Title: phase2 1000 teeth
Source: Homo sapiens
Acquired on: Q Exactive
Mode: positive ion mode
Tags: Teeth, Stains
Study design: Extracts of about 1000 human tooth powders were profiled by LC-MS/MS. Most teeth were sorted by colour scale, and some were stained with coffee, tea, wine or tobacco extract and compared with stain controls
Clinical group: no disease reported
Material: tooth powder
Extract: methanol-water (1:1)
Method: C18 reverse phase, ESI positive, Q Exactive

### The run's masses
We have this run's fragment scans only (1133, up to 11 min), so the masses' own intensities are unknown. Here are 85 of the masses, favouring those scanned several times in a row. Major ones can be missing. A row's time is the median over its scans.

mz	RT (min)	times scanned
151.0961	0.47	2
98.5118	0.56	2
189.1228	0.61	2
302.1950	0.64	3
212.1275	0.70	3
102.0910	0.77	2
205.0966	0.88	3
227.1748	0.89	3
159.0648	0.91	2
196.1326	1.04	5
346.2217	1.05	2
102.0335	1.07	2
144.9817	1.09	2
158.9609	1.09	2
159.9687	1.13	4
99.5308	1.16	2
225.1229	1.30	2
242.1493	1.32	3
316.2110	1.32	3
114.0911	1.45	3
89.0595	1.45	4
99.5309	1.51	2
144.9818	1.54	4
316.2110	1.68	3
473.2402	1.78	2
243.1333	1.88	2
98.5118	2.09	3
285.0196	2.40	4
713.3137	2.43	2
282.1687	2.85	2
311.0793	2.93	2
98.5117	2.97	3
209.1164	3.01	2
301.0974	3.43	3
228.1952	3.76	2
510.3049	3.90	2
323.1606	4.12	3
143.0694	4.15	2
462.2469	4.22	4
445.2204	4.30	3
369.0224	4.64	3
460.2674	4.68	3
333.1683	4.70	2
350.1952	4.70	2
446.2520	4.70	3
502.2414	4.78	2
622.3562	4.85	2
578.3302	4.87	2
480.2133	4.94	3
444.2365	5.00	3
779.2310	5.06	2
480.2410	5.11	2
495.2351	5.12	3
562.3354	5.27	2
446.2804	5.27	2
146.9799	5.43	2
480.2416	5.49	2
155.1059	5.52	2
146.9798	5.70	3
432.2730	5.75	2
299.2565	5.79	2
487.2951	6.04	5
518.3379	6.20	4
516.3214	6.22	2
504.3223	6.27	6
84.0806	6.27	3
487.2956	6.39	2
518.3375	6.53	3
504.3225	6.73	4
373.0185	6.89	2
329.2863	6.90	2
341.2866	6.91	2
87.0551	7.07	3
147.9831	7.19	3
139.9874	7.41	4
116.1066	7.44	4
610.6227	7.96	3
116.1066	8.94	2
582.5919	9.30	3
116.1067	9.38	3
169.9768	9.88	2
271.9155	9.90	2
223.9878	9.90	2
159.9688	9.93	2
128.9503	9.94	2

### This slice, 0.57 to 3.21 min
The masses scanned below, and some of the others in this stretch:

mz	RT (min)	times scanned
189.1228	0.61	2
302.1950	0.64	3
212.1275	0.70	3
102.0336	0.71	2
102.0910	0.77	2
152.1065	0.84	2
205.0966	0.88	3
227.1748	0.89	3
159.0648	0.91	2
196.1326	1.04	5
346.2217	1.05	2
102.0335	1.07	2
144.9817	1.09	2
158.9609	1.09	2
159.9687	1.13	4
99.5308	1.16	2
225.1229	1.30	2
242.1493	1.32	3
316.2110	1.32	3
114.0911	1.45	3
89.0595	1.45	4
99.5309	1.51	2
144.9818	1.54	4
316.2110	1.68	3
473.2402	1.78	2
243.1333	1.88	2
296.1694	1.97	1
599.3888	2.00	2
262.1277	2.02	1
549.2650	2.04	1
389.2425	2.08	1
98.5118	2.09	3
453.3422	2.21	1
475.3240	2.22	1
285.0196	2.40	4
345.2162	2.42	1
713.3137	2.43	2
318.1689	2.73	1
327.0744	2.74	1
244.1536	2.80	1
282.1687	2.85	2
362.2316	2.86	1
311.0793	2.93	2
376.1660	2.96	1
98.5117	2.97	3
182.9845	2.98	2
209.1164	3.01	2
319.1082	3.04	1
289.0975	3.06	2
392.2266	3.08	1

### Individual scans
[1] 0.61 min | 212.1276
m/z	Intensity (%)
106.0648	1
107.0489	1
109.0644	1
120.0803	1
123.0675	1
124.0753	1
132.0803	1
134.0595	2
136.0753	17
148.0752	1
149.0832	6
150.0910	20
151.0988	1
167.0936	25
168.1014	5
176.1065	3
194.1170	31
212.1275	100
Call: Ion C11H18NO3+, likely [M+H]+ of C11H17NO3; structure open.
Peak assignments:
134.0595: C8H8NO+
136.0753: C8H10NO+ loss of C3H8O2
149.0832: C9H11NO+•
150.0910: C9H12NO+ loss of C2H6O2
167.0936: C9H13NO2+•
168.1014: C9H14NO2+ loss of C2H4O
176.1065: C11H14NO+ loss of 2 H2O
194.1170: C11H16NO2+ loss of H2O
212.1275: precursor
Candidates for C11H17NO3 [M+H]+, with the chance of each:
5-[bis(2-hydroxyethyl)amino]-2-methylphenol, Cc1ccc(N(CCO)CCO)cc1O, p=17%
Cc1ccc(O)c(N(CCO)CCO)c1 (in silico), p=7%
Cc1ccc(N(CCO)CCO)c(O)c1 (in silico), p=3%
not listed, p=73%

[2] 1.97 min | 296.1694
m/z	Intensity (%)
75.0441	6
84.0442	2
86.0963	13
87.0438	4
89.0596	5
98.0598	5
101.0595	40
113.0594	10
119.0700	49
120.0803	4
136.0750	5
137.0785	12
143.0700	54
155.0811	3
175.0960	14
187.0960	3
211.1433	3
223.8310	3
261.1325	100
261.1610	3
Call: Ion C12H26NO7+, likely [M+NH4]+ of C12H22O7; structure open.
Peak assignments:
75.0441: C3H7O2+
87.0438: C4H7O2+
89.0596: C4H9O2+
101.0595: C5H9O2+ loss of C7H17NO5
113.0594: C6H9O2+
119.0700: C5H11O3+ loss of C7H15NO4
143.0700: C7H11O3+
175.0960: C8H15O4+ loss of C4H11NO3
261.1325: C12H21O6+ loss of H2O + NH3

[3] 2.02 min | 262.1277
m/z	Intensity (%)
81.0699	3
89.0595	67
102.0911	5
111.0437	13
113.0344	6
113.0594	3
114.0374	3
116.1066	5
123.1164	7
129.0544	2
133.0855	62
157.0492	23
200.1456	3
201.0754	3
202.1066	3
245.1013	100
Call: Ion C11H20NO6+, likely [M+NH4]+ of C11H16O6; structure open.
Peak assignments:
89.0595: C4H9O2+ loss of C7H11NO4
111.0437: C6H7O2+ loss of C5H13NO4
123.1164: C9H15+ loss of C2H5NO6
133.0855: C6H13O3+ loss of C5H7NO3
157.0492: C7H9O4+ loss of C4H11NO2
245.1013: C11H17O6+ loss of NH3

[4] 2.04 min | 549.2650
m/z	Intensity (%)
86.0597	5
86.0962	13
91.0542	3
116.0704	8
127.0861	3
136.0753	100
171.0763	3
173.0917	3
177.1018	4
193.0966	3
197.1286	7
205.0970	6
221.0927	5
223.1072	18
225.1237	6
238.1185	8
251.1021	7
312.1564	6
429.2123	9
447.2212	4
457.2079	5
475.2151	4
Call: Ion C25H37N6O8+, likely [M+H]+ of C25H36N6O8; structure open. Likely class: Polypeptides.
Peak assignments:
86.0597: C4H8NO+
86.0962: C5H12N+
116.0704: C5H10NO2+
136.0753: C8H10NO+
177.1018: C10H13N2O+
197.1286: C10H17N2O2+
205.0970: C11H13N2O2+
223.1072: C11H15N2O3+
225.1237: C11H17N2O3+
238.1185: C11H16N3O3+
429.2123: C22H29N4O5+ loss of C3H8N2O3
457.2079: C23H29N4O6+ loss of C2H8N2O2

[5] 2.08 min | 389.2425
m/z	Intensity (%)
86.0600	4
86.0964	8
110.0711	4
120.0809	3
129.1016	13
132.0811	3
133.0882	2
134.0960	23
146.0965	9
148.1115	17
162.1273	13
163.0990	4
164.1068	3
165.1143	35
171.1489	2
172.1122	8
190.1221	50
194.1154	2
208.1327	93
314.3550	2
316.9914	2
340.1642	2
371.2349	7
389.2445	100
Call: Ion C22H33N2O4+, likely [M+H]+ of C22H32N2O4; structure open.
Peak assignments:
86.0600: C4H8NO+
86.0964: C5H12N+
129.1016: C6H13N2O+
134.0960: C9H12N+
146.0965: C10H12N+
148.1115: C10H14N+
162.1273: C11H16N+
165.1143: C10H15NO+•
172.1122: C12H14N+
190.1221: C12H16NO+ loss of C10H17NO3
208.1327: C12H18NO2+ loss of C10H15NO2
389.2445: precursor

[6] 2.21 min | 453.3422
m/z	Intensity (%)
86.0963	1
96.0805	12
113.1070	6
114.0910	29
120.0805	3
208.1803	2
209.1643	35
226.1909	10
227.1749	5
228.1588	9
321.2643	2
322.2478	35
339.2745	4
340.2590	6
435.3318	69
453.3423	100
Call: Ion formula C24H45N4O4+; adduct and structure open. Likely class: Lactams.
Peak assignments:
96.0805: C6H10N+
113.1070: C6H13N2+
114.0910: C6H12NO+
120.0805: C8H10N+
209.1643: C12H21N2O+
226.1909: C12H24N3O+
227.1749: C12H23N2O2+
228.1588: C12H22NO3+
322.2478: C18H32N3O2+ loss of C6H13NO2
339.2745: C18H35N4O2+ loss of C6H10O2
340.2590: C18H34N3O3+ loss of C6H11NO
435.3318: C24H43N4O3+ loss of H2O
453.3423: precursor

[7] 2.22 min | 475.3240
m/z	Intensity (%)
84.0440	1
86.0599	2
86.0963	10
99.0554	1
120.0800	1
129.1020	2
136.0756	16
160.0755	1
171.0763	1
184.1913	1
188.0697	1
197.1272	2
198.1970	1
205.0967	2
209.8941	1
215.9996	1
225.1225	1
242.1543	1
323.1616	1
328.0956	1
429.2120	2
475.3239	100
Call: Tentative composition C24H44N4NaO4+. Another ion of the same compound would help confirm this.
Peak assignments:
84.0440: C4H6NO+
86.0599: C4H8NO+
86.0963: C5H12N+
99.0554: C4H7N2O+
120.0800: C8H10N+
129.1020: C6H13N2O+
136.0756: C8H10NO+
160.0755: C10H10NO+
171.0763: C7H11N2O3+
188.0697: C11H10NO2+
197.1272: C10H17N2O2+
205.0967: C11H13N2O2+
225.1225: C11H17N2O3+
242.1543: C16H20NO+
475.3239: precursor

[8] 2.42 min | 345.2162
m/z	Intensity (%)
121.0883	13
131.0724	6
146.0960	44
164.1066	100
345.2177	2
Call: Tentative composition C20H29N2O3+.
Peak assignments:
121.0883: C8H11N+•
146.0960: C10H12N+ loss of C10H17NO3
164.1066: C10H14NO+ loss of C10H15NO2
345.2177: precursor

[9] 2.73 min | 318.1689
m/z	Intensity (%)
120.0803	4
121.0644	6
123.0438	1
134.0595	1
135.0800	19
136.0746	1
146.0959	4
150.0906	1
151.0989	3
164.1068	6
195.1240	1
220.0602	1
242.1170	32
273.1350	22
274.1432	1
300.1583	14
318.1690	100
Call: Ion formula C18H24NO4+; adduct and structure open.
Peak assignments:
120.0803: C8H10N+ loss of C10H14O4
121.0644: C8H9O+ loss of C10H15NO3
135.0800: C9H11O+ loss of C9H13NO3
146.0959: C10H12N+ loss of C8H12O4
164.1068: C10H14NO+ loss of C8H10O3
242.1170: C15H16NO2+ loss of C3H8O2
273.1350: C16H19NO3+•
300.1583: C18H22NO3+ loss of H2O
318.1690: precursor

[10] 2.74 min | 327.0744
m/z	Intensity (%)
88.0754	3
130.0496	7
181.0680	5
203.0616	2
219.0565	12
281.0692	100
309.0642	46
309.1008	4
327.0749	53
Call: Precursor loses H2O to 309.0642, CH2O2 to 281.0692. Formula candidates: C12H15N4O5S+ 0.70; C14H16ClN2O5+ 0.16. Top candidate: [M+H]+ of C12H14N4O5S. Under C12H15N4O5S+: assigned ions: 309.0642 C12H13N4O4S+, 281.0692 C11H13N4O3S+, 181.0680 C10H13OS+, 130.0496 C5H8NO3+.

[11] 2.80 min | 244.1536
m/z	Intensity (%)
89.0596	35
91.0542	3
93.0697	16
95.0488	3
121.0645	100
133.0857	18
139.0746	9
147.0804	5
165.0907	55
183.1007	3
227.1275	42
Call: Ion formula C12H22NO4+; adduct and structure open. Likely class: Phenol ethers.
Peak assignments:
89.0596: C4H9O2+ loss of C8H13NO2
93.0697: C7H9+ loss of C5H13NO4
121.0645: C8H9O+
133.0857: C6H13O3+ loss of C6H9NO
139.0746: C8H11O2+ loss of C4H11NO2
147.0804: C10H11O+
165.0907: C10H13O2+
227.1275: C12H19O4+ loss of NH3

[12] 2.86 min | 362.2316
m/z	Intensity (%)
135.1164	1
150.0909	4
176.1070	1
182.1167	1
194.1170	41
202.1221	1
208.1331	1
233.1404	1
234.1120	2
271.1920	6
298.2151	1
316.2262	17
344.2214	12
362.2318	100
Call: Ion C21H32NO4+, likely [M+H]+ of C21H31NO4; structure open.
Peak assignments:
150.0909: C9H12NO+
194.1170: C11H16NO2+ loss of C10H16O2
234.1120: C13H16NO3+ loss of C8H16O
271.1920: C18H25NO+•
316.2262: C20H30NO2+ loss of CH2O2
344.2214: C21H30NO3+ loss of H2O
362.2318: precursor

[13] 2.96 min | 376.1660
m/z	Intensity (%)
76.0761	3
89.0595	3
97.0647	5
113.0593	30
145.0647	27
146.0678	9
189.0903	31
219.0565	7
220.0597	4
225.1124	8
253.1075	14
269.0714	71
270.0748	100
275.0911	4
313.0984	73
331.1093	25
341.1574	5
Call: Precursor loses C2H7N to 331.1093. By mass alone: 97.0647 C6H9O+. Formula candidates: C20H27NO4P+ 0.22.

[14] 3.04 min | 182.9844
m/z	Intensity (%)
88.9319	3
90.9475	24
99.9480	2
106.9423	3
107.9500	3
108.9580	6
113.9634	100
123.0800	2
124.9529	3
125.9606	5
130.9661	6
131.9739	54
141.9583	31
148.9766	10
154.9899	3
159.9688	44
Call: Likely inorganic or metal-containing ion.

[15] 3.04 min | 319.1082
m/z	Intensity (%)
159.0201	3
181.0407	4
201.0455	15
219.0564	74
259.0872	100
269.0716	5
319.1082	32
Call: Precursor loses C2H4O2 to 259.0872. Formula candidates: C17H20O4P+ 0.75; C18H20ClO3+ 0.22. Top candidate: [M+H]+ of C17H19O4P.

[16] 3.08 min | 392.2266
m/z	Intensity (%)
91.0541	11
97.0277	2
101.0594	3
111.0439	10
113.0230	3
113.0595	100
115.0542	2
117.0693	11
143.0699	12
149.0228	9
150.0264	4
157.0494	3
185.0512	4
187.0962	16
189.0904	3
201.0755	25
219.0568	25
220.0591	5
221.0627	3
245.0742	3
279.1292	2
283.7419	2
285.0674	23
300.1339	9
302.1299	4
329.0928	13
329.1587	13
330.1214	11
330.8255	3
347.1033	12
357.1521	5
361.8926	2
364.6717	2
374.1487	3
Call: Tentative composition C18H34NO8+.
Peak assignments:
91.0541: C7H7+
111.0439: C6H7O2+
113.0595: C6H9O2+
117.0693: C9H9+
143.0699: C7H11O3+
149.0228: C8H5O3+
187.0962: C9H15O4+
201.0755: C9H13O5+ loss of C9H21NO3
329.1587: C16H25O7+

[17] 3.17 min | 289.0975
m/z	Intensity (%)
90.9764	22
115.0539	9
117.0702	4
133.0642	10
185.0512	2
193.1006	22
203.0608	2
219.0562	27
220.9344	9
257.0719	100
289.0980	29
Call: Precursor ion composition C16H18O3P+; no structure assigned.
Peak assignments:
115.0539: C9H7+ loss of C7H11O3P
117.0702: C9H9+ loss of C7H9O3P
193.1006: C15H13+ loss of CH5O3P
289.0980: precursor

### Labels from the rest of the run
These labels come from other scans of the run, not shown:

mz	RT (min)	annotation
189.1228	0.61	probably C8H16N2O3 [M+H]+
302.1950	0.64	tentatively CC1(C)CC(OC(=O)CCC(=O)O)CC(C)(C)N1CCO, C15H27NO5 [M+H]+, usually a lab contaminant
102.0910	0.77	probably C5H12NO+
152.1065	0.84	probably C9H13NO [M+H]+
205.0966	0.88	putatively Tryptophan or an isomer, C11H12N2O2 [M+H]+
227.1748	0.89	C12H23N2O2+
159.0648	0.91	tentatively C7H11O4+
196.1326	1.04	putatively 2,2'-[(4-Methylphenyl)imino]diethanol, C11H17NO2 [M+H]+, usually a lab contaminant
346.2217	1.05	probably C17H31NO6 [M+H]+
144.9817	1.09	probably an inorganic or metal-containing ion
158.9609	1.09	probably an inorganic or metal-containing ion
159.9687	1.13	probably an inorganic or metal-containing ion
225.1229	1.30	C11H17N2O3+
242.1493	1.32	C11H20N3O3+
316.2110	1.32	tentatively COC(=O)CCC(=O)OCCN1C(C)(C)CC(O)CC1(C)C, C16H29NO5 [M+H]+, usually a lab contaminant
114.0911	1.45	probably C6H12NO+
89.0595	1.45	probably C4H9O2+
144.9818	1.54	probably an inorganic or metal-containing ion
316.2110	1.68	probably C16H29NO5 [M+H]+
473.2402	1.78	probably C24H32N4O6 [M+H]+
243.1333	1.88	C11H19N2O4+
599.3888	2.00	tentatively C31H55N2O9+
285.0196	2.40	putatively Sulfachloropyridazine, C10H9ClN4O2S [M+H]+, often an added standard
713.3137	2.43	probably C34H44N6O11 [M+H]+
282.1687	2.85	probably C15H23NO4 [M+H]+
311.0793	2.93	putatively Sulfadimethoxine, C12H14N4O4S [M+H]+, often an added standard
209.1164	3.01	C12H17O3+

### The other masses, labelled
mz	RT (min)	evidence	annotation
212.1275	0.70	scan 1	probably C11H17NO3 [M+H]+
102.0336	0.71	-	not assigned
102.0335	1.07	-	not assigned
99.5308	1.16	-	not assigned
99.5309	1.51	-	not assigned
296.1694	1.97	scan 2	probably C12H22O7 [M+NH4]+
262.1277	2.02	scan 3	probably C11H16O6 [M+NH4]+
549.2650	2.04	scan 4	probably C25H36N6O8 [M+H]+
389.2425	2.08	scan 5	probably C22H32N2O4 [M+H]+
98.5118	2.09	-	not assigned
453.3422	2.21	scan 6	C24H45N4O4+
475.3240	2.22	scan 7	tentatively C24H44N4NaO4+
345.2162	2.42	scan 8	tentatively C20H29N2O3+
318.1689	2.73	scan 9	C18H24NO4+
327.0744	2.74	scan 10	not assigned
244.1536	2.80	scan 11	C12H22NO4+
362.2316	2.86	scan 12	probably C21H31NO4 [M+H]+
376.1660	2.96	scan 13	not assigned
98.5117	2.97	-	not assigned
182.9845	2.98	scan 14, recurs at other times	probably an inorganic or metal-containing ion (perhaps background, or a peak's tail)
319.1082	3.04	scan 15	not assigned
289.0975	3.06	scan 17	C16H18O3P+
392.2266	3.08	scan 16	tentatively C18H34NO8+